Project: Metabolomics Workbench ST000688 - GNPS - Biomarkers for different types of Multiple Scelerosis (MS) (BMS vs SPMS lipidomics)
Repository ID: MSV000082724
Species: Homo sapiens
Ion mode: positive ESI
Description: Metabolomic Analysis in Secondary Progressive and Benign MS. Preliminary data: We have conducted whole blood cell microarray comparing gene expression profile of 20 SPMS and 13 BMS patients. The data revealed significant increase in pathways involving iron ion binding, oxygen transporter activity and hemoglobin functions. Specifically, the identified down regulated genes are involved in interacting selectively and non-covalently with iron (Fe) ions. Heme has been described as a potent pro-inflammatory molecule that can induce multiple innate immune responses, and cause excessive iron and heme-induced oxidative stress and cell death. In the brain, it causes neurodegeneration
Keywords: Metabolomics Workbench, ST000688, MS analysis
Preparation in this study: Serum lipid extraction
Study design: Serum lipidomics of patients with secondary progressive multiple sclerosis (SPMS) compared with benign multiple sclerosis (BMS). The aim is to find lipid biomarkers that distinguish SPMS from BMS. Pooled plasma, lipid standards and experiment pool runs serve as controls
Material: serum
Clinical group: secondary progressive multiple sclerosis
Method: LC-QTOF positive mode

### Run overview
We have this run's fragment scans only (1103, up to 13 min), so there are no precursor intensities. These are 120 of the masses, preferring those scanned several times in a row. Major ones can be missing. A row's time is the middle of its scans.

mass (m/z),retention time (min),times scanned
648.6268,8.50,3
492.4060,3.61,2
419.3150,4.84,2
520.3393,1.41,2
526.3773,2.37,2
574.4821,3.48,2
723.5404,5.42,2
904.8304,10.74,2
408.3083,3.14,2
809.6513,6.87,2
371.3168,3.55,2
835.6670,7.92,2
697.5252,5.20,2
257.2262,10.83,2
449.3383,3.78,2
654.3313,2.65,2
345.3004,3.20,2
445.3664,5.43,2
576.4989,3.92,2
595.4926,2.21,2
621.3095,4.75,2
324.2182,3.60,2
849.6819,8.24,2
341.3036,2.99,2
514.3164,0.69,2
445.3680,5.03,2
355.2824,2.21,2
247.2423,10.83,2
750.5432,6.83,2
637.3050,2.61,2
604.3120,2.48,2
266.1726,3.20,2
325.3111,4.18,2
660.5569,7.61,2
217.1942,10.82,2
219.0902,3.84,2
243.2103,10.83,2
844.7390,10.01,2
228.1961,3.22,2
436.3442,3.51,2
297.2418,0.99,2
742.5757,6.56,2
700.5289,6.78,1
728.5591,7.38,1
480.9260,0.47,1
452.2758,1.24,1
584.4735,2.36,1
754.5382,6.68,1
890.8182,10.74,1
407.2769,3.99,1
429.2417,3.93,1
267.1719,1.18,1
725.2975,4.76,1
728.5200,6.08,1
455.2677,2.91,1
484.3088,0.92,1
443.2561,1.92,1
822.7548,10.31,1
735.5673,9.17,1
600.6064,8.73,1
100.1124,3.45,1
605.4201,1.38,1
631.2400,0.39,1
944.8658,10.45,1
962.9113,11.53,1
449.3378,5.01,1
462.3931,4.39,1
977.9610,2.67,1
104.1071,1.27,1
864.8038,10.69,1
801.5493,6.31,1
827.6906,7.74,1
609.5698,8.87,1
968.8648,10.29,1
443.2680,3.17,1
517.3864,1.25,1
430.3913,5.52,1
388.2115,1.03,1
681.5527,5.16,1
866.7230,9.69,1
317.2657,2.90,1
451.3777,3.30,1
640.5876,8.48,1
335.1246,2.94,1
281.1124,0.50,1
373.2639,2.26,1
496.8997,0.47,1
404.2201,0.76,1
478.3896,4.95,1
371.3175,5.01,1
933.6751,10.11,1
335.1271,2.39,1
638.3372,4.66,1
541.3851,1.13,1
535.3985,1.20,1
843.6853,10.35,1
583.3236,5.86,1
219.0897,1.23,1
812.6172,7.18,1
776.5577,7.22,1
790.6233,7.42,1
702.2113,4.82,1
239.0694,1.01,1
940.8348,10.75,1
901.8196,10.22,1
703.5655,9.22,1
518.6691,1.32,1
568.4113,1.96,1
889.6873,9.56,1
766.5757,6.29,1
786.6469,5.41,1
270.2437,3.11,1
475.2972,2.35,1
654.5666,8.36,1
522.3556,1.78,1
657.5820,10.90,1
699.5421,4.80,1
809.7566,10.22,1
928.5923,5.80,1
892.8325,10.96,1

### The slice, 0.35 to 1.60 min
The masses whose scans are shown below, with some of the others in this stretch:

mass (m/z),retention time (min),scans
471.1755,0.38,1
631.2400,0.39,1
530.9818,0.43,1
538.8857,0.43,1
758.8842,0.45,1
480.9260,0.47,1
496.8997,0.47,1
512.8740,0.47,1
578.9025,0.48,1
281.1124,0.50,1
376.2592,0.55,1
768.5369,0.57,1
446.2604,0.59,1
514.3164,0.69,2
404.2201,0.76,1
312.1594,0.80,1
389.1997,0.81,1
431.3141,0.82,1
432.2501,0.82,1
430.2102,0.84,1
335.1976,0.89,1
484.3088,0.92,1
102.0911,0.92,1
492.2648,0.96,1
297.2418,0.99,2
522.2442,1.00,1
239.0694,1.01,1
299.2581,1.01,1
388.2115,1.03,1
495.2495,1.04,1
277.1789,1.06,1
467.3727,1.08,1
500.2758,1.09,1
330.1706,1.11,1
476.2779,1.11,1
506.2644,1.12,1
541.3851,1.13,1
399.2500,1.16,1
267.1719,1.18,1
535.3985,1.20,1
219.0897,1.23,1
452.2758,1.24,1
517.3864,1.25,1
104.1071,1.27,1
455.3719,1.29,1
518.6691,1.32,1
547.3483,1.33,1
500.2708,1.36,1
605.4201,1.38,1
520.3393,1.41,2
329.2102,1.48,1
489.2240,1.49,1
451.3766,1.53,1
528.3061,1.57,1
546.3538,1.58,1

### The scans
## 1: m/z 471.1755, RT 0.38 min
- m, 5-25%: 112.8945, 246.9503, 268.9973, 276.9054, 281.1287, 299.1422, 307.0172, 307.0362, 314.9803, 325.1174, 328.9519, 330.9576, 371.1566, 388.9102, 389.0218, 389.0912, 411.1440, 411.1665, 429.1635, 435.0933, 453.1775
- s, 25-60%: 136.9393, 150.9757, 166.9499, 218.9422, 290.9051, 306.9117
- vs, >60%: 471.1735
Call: Losses from the precursor: C2H2O to 429.1635, C6H10O4 to 325.1174.

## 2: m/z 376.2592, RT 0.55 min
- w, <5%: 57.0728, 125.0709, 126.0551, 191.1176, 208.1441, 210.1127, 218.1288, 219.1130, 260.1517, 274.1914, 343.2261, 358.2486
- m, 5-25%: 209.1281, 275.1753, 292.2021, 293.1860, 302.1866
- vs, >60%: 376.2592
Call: The ion is C21H34N3O3+. Estimated probability 0.94.
Fragment ions:
  376.2592: C21H34N3O3+ precursor
  358.2486: C21H32N3O2+ (H2O lost)
  302.1866: C17H24N3O2+ (C4H10O lost)
  293.1860: C16H25N2O3+ (C5H9N lost)
  292.2021: C16H26N3O2+ (C5H8O lost)
  275.1753: C16H23N2O2+
  219.1130: C12H15N2O2+
  218.1288: C12H16N3O+
  210.1127: C11H16NO3+
  209.1281: C11H17N2O2+
  208.1441: C11H18N3O+
  191.1176: C11H15N2O+
  126.0551: C6H8NO2+
  125.0709: C6H9N2O+

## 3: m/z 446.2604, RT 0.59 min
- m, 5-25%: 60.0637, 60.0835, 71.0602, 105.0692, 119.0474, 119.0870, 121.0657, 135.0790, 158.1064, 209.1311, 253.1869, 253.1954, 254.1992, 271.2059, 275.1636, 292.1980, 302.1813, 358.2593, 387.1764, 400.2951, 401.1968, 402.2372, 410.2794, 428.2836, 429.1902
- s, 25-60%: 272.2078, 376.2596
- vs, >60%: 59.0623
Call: Fragments with one fitting formula: 105.0692 C8H9+, 71.0602 C3H7N2+.

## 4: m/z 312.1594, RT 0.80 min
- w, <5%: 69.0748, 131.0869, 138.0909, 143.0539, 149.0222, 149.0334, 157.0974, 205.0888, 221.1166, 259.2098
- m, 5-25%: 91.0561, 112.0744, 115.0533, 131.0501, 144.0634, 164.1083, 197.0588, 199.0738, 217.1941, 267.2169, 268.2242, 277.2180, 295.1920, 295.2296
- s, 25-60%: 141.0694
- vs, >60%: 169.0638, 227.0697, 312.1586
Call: The ion is C19H22NO3+. Estimated probability 1.00.
Fragment ions:
  312.1586: C19H22NO3+ precursor
  227.0697: C14H11O3+ (C5H11N lost)
  221.1166: C13H17O3+ (C6H5N lost)
  199.0738: C13H11O2+
  197.0588: C13H9O2+
  169.0638: C12H9O+
  149.0222: C8H5O3+
  141.0694: C11H9+
  138.0909: C8H12NO+
  115.0533: C9H7+

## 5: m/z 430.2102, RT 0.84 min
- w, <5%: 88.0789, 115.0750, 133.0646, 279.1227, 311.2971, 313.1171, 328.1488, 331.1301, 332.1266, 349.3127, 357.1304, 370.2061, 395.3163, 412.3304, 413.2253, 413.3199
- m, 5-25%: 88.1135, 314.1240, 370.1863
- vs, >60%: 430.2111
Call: Best ion formula, uncertain: C21H33KN3O4+. Another ion of the same compound would help confirm this.

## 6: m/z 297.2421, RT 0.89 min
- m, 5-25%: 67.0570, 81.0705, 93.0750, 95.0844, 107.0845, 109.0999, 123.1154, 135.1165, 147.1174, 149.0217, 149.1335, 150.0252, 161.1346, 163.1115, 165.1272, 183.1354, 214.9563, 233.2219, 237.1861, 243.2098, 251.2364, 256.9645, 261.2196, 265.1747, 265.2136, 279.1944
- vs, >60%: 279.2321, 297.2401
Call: C18H33O3+; most likely C18H32O3 as [M+H]+. No structure assigned. Estimated probability 0.84.
Fragment ions:
  297.2401: C18H33O3+ precursor
  279.2321: C18H31O2+ (H2O lost)
  261.2196: C18H29O+ (2 H2O lost)
  251.2364: C17H31O+ (CH2O2 lost)
  243.2098: C18H27+ (3 H2O lost)
  237.1861: C15H25O2+ (C3H8O lost)
  165.1272: C11H17O+
  163.1115: C11H15O+
  147.1174: C11H15+
  135.1165: C10H15+
  107.0845: C8H11+
  95.0844: C7H11+
  81.0705: C6H9+

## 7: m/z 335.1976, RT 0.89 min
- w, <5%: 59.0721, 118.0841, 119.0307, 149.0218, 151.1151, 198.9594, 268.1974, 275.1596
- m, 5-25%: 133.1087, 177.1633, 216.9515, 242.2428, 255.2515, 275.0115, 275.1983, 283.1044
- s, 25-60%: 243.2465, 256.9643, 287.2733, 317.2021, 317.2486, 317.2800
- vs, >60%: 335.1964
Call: The ion is C18H32KO3+. Another ion of the same compound would help confirm this.

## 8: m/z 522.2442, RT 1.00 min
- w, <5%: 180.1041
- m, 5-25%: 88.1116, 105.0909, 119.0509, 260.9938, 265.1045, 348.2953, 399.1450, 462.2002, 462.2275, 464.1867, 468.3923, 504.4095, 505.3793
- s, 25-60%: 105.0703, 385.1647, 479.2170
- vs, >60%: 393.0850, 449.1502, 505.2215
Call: Fragments with one fitting formula: 105.0909 C5H13O2+, 105.0703 C8H9+, 88.1116 C5H14N+.

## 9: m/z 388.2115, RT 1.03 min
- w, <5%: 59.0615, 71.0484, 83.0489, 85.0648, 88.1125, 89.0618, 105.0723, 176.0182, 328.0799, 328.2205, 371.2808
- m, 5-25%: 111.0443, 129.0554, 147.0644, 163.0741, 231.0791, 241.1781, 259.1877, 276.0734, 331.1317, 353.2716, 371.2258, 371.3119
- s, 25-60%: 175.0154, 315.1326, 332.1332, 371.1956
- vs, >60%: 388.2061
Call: Fragments with one fitting formula: 129.0554 C6H9O3+, 111.0443 C6H7O2+, 88.1125 C5H14N+.

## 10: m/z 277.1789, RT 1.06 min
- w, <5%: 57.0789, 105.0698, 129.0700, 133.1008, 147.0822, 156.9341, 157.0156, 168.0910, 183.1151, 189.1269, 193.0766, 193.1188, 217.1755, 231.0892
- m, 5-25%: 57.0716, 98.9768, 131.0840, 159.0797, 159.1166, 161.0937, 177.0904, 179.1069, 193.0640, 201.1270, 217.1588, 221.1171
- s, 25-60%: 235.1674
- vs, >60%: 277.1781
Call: The ion is C17H25O3+. Estimated probability 0.92.
Fragment ions:
  277.1781: C17H25O3+ precursor
  235.1674: C15H23O2+ (C2H2O lost)
  221.1171: C13H17O3+ (C4H8 lost)
  217.1588: C15H21O+ (C2H4O2 lost)
  201.1270: C14H17O+ (C3H8O2 lost)
  189.1269: C13H17O+ (C4H8O2 lost)
  179.1069: C11H15O2+ (C6H10O lost)
  177.0904: C11H13O2+
  159.1166: C12H15+
  159.0797: C11H11O+
  133.1008: C10H13+
  129.0700: C10H9+
  105.0698: C8H9+

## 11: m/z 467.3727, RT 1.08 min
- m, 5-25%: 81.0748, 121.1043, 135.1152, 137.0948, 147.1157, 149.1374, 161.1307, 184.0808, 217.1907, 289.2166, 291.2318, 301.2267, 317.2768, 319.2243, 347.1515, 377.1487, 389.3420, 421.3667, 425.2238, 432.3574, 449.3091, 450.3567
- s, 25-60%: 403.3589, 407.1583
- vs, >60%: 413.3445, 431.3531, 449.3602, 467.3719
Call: The ion is C28H51O5+. Estimated probability 0.98.
Fragment ions:
  467.3719: C28H51O5+ precursor
  449.3602: C28H49O4+ (H2O lost)
  431.3531: C28H47O3+ (2 H2O lost)
  421.3667: C27H49O3+ (CH2O2 lost)
  403.3589: C27H47O2+ (CH2O2 + H2O lost)
  389.3420: C26H45O2+ (C2H6O3 lost)
  291.2318: C19H31O2+
  147.1157: C11H15+
  137.0948: C9H13O+

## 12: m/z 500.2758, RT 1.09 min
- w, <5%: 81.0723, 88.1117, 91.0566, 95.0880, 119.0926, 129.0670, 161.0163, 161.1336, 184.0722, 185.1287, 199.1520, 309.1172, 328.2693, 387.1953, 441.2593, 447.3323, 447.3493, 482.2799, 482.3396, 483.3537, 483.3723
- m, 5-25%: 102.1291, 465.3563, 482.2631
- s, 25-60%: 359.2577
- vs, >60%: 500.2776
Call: Fragments are those of a lysophosphatidylethanolamine. Mass fits LPE 20:5, C25H42NO7P, as [M+H]+.
Fragment ions:
  500.2776: C25H43NO7P+ precursor
  482.2631: C25H41NO6P+ (H2O lost)
  359.2577: C23H35O3+
  88.1117: C5H14N+

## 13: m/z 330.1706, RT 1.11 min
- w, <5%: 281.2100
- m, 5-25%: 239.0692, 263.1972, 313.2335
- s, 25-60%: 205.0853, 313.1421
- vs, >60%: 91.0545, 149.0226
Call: [M+NH4]+ of C19H20O4: Benzyl butyl phthalate, CCCCOC(=O)c1ccccc1C(=O)OCc1ccccc1, or an isomer much like it. Estimated probability 0.99.
Fragment ions:
  313.1421: C19H21O4+ (NH3 lost)
  205.0853: C12H13O3+
  149.0226: C8H5O3+
  91.0545: C7H7+

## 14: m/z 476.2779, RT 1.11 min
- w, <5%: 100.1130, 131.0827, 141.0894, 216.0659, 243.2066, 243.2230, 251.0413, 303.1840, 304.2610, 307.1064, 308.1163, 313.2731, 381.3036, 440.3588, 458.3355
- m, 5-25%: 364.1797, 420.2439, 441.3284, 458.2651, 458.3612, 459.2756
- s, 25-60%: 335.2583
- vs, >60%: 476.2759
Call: [M+H]+ of LPE 18:3, C23H42NO7P (rule-based lipid annotation).
Fragment ions:
  476.2759: C23H43NO7P+ precursor
  459.2756: C23H42NO6P+•
  458.2651: C23H41NO6P+ (H2O lost)
  364.1797: C20H29O4P+•
  335.2583: C21H35O3+
  216.0659: C12H10NO3+
  100.1130: C6H14N+

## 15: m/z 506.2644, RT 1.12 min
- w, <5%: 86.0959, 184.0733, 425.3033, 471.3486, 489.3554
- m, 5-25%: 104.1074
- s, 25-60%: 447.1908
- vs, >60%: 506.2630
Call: [M+K]+ of LPC 14:0, C22H46NO7P. Estimated probability 0.90.
Fragment ions:
  506.2630: C22H46KNO7P+ precursor
  447.1908: C19H37KO7P+ (C3H9N lost)
  104.1074: C5H14NO+

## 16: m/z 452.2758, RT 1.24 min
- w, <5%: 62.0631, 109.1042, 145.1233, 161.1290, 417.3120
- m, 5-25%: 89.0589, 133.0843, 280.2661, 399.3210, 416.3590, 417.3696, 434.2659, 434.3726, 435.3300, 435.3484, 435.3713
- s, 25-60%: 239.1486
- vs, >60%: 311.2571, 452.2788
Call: Level 3: LPE 16:1 | C21H42NO7P | [M+H]+.
Fragment ions:
  452.2788: C21H43NO7P+ precursor
  434.2659: C21H41NO6P+ (H2O lost)
  311.2571: C19H35O3+
  89.0589: C4H9O2+

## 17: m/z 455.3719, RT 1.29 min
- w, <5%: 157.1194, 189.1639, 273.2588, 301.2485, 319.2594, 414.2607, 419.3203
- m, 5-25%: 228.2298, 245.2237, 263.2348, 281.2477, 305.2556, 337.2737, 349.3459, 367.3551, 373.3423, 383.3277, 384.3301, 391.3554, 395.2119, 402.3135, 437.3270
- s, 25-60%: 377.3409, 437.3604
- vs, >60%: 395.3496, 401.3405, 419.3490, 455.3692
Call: Formula only (level 4): C27H50O5, [M+H]+.
Fragment ions:
  455.3692: C27H51O5+ precursor
  437.3604: C27H49O4+ (H2O lost)
  419.3490: C27H47O3+ (2 H2O lost)
  401.3405: C27H45O2+ (3 H2O lost)
  395.3496: C25H47O3+ (C2H4O2 lost)
  391.3554: C26H47O2+ (CH2O2 + H2O lost)
  383.3277: C27H43O+
  377.3409: C25H45O2+ (C2H6O3 lost)
  367.3551: C24H47O2+ (C3H4O3 lost)
  349.3459: C24H45O+
  337.2737: C21H37O3+
  281.2477: C18H33O2+
  263.2348: C18H31O+
  189.1639: C14H21+

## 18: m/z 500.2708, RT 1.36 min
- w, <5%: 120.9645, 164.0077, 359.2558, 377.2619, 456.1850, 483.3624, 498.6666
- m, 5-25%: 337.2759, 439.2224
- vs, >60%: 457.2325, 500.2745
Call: A weak lead: LPE 18:2, C23H44NO7P, [M+Na]+. Estimated probability 0.51.
Fragment ions:
  500.2745: C23H44NNaO7P+ precursor
  457.2325: C21H39NaO7P+ (C2H5N lost)
  439.2224: C21H37NaO6P+ (C2H7NO lost)

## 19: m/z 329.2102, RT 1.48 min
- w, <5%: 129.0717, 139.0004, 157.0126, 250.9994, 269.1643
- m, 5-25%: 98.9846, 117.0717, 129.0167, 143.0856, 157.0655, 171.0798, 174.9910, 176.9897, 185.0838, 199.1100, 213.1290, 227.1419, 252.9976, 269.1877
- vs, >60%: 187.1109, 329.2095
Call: C21H29O3+; most likely C21H28O3 as [M+H]+. No structure assigned. Estimated probability 0.82. Class: Prenol lipids. This scan alone may not settle the call.
Candidates for C21H28O3 [M+H]+, with the chance of each:
  methyl 7-oxodehydroabietate, COC(=O)C1(C)CCCC2(C)c3ccc(C(C)C)cc3C(=O)CC12, p=40%
  COC(=O)C1(C)CCCC2(C)c3cc(O)c(C(C)C)cc3C=CC12, p=11%
  C=C(C)c1cc(O)cc2c1CCC1C(C)(C(=O)OC)CCCC21C, p=5%
  something else, p=44%
Fragment ions:
  329.2095: C21H29O3+ precursor
  269.1877: C19H25O+ (C2H4O2 lost)
  227.1419: C16H19O+
  187.1109: C13H15O+
  171.0798: C12H11O+
  157.0655: C11H9O+
  143.0856: C11H11+

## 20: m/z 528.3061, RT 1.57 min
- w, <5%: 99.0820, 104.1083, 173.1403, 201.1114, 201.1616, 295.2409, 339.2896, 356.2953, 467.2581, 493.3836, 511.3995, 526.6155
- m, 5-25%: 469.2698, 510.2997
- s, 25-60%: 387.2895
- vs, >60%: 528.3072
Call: Level 3: LPE 22:5 | C27H46NO7P | [M+H]+.
Fragment ions:
  528.3072: C27H47NO7P+ precursor
  510.2997: C27H45NO6P+ (H2O lost)
  469.2698: C25H42O6P+ (C2H5NO lost)
  467.2581: C25H40O6P+ (C2H7NO lost)
  387.2895: C25H39O3+
  356.2953: C24H38NO+
  339.2896: C21H39O3+
  201.1114: C10H17O4+

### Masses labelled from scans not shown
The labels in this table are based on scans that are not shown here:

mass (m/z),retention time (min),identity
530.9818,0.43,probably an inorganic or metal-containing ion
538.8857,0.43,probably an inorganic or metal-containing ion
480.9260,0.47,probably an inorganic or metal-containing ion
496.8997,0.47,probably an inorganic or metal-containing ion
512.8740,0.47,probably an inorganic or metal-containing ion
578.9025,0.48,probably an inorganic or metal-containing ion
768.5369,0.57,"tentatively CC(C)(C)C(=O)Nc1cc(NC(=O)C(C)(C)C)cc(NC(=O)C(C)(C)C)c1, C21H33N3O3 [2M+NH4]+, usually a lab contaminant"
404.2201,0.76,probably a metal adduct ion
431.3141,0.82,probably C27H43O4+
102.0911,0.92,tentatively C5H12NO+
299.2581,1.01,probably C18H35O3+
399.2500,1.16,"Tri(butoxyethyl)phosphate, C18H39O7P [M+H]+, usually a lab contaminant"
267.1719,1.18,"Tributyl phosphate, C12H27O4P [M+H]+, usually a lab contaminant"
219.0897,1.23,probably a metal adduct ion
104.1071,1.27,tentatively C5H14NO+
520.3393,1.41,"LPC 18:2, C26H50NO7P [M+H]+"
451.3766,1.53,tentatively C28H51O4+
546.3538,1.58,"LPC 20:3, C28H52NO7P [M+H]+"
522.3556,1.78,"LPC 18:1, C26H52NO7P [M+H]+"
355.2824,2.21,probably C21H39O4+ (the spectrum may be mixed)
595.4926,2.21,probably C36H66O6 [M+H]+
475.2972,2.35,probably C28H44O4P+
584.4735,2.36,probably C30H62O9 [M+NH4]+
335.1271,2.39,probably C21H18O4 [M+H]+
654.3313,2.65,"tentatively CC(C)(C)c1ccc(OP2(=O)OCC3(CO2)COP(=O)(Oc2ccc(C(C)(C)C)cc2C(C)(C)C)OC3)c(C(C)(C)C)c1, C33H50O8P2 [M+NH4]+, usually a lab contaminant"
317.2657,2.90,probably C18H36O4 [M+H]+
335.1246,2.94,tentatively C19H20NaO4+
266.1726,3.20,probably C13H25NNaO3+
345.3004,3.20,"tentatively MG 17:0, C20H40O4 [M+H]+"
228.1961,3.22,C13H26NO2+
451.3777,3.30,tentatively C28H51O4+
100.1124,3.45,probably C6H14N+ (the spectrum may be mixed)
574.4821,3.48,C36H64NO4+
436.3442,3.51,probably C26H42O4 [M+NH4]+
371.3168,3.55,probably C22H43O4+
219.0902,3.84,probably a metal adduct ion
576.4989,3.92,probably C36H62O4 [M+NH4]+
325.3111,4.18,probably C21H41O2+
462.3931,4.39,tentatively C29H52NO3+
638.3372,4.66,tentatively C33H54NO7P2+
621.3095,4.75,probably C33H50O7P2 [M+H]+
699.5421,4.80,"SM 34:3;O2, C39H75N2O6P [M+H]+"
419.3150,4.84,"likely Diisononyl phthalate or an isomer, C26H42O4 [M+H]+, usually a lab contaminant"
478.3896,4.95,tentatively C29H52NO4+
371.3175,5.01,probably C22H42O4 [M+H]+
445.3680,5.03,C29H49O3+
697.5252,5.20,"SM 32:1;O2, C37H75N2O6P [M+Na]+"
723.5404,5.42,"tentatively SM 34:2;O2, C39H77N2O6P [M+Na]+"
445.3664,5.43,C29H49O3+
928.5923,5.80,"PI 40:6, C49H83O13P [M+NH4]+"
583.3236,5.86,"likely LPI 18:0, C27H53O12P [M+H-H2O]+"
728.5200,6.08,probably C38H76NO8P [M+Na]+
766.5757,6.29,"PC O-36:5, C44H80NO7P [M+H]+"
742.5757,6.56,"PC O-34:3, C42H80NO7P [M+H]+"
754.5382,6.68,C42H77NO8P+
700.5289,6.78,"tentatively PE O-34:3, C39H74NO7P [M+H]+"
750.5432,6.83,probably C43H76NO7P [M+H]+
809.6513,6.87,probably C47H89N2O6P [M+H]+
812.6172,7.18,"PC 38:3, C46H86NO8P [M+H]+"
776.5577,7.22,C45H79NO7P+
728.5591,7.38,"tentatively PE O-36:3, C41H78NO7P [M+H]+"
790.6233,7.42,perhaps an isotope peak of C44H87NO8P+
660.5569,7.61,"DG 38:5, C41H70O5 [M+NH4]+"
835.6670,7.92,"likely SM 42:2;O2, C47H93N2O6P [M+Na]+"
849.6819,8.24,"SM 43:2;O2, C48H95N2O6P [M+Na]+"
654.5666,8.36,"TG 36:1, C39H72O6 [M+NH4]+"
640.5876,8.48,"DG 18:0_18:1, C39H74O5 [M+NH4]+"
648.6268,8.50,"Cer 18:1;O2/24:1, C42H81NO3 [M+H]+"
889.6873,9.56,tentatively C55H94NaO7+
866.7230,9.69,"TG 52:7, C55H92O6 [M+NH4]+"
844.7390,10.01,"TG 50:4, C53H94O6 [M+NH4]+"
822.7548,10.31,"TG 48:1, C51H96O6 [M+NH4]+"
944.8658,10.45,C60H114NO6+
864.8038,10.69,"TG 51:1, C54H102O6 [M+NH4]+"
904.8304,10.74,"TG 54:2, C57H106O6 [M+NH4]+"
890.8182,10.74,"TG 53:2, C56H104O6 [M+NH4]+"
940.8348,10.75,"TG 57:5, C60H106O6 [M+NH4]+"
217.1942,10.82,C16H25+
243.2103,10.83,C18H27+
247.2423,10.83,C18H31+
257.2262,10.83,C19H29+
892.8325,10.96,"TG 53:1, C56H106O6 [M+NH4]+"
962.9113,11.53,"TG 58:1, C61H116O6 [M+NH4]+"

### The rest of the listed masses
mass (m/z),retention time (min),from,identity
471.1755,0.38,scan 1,unassigned
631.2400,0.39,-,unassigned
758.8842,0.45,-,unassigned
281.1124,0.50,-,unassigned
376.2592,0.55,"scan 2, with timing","probably [M+H]+ of the molecule that gives 768.5369 (C21H33N3O3), usually a lab contaminant"
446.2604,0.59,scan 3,unassigned
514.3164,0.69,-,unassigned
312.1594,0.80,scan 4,C19H22NO3+
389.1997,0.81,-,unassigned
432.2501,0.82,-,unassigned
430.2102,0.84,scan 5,tentatively C21H33KN3O4+
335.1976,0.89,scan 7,probably C18H32KO3+
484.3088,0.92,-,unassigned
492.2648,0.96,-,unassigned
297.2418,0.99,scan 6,probably C18H32O3 [M+H]+
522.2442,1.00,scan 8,unassigned
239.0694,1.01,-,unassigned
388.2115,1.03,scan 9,unassigned
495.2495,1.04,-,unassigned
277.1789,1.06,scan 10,C17H25O3+
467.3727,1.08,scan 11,C28H51O5+
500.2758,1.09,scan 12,"LPE 20:5, C25H42NO7P [M+H]+"
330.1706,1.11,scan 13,"Benzyl butyl phthalate or an isomer, C19H20O4 [M+NH4]+, usually a lab contaminant"
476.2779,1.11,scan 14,"LPE 18:3, C23H42NO7P [M+H]+"
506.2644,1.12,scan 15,"LPC 14:0, C22H46NO7P [M+K]+"
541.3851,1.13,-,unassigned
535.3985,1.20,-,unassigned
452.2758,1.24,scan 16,"LPE 16:1, C21H42NO7P [M+H]+"
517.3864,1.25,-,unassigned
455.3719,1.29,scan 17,probably C27H50O5 [M+H]+
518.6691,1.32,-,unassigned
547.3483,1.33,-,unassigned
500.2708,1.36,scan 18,"tentatively LPE 18:2, C23H44NO7P [M+Na]+"
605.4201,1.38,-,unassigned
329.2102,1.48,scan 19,probably C21H28O3 [M+H]+
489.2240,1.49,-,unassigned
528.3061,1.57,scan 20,"LPE 22:5, C27H46NO7P [M+H]+"
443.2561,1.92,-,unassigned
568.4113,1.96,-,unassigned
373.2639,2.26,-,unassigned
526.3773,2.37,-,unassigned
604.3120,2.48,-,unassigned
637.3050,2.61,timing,"probably [M+H]+ of the molecule that gives 654.3313 (C33H50O8P2), usually a lab contaminant"
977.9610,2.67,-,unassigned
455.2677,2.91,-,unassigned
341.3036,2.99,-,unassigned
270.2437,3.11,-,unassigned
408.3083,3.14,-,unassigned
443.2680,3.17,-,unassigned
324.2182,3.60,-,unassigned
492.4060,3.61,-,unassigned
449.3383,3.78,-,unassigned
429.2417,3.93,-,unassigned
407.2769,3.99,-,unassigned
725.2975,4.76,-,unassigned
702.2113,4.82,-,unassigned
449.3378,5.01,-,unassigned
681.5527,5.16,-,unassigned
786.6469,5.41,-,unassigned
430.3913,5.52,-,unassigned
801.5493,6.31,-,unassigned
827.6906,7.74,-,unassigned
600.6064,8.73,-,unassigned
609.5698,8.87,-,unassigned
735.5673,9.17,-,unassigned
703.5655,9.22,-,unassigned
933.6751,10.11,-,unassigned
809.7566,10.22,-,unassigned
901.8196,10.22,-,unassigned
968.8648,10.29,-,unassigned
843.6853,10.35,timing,probably [M+K]+ of the molecule that gives 822.7548 (TG 48:1)
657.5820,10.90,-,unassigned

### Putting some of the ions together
- At 0.57 min, 2 masses probably come from one molecule, tentatively CC(C)(C)C(=O)Nc1cc(NC(=O)C(C)(C)C)cc(NC(=O)C(C)(C)C)c1 (C21H33N3O3), usually a lab contaminant: 768.5369 [2M+NH4]+ and 376.2592 [M+H]+.
- At 2.65 min, 2 masses probably come from one molecule, tentatively CC(C)(C)c1ccc(OP2(=O)OCC3(CO2)COP(=O)(Oc2ccc(C(C)(C)C)cc2C(C)(C)C)OC3)c(C(C)(C)C)c1 (C33H50O8P2), usually a lab contaminant: 654.3313 [M+NH4]+ and 637.3050 [M+H]+.
- At 10.31 min, 2 masses probably come from one molecule, TG 48:1 (C51H96O6): 822.7548 [M+NH4]+ and 843.6853 [M+K]+.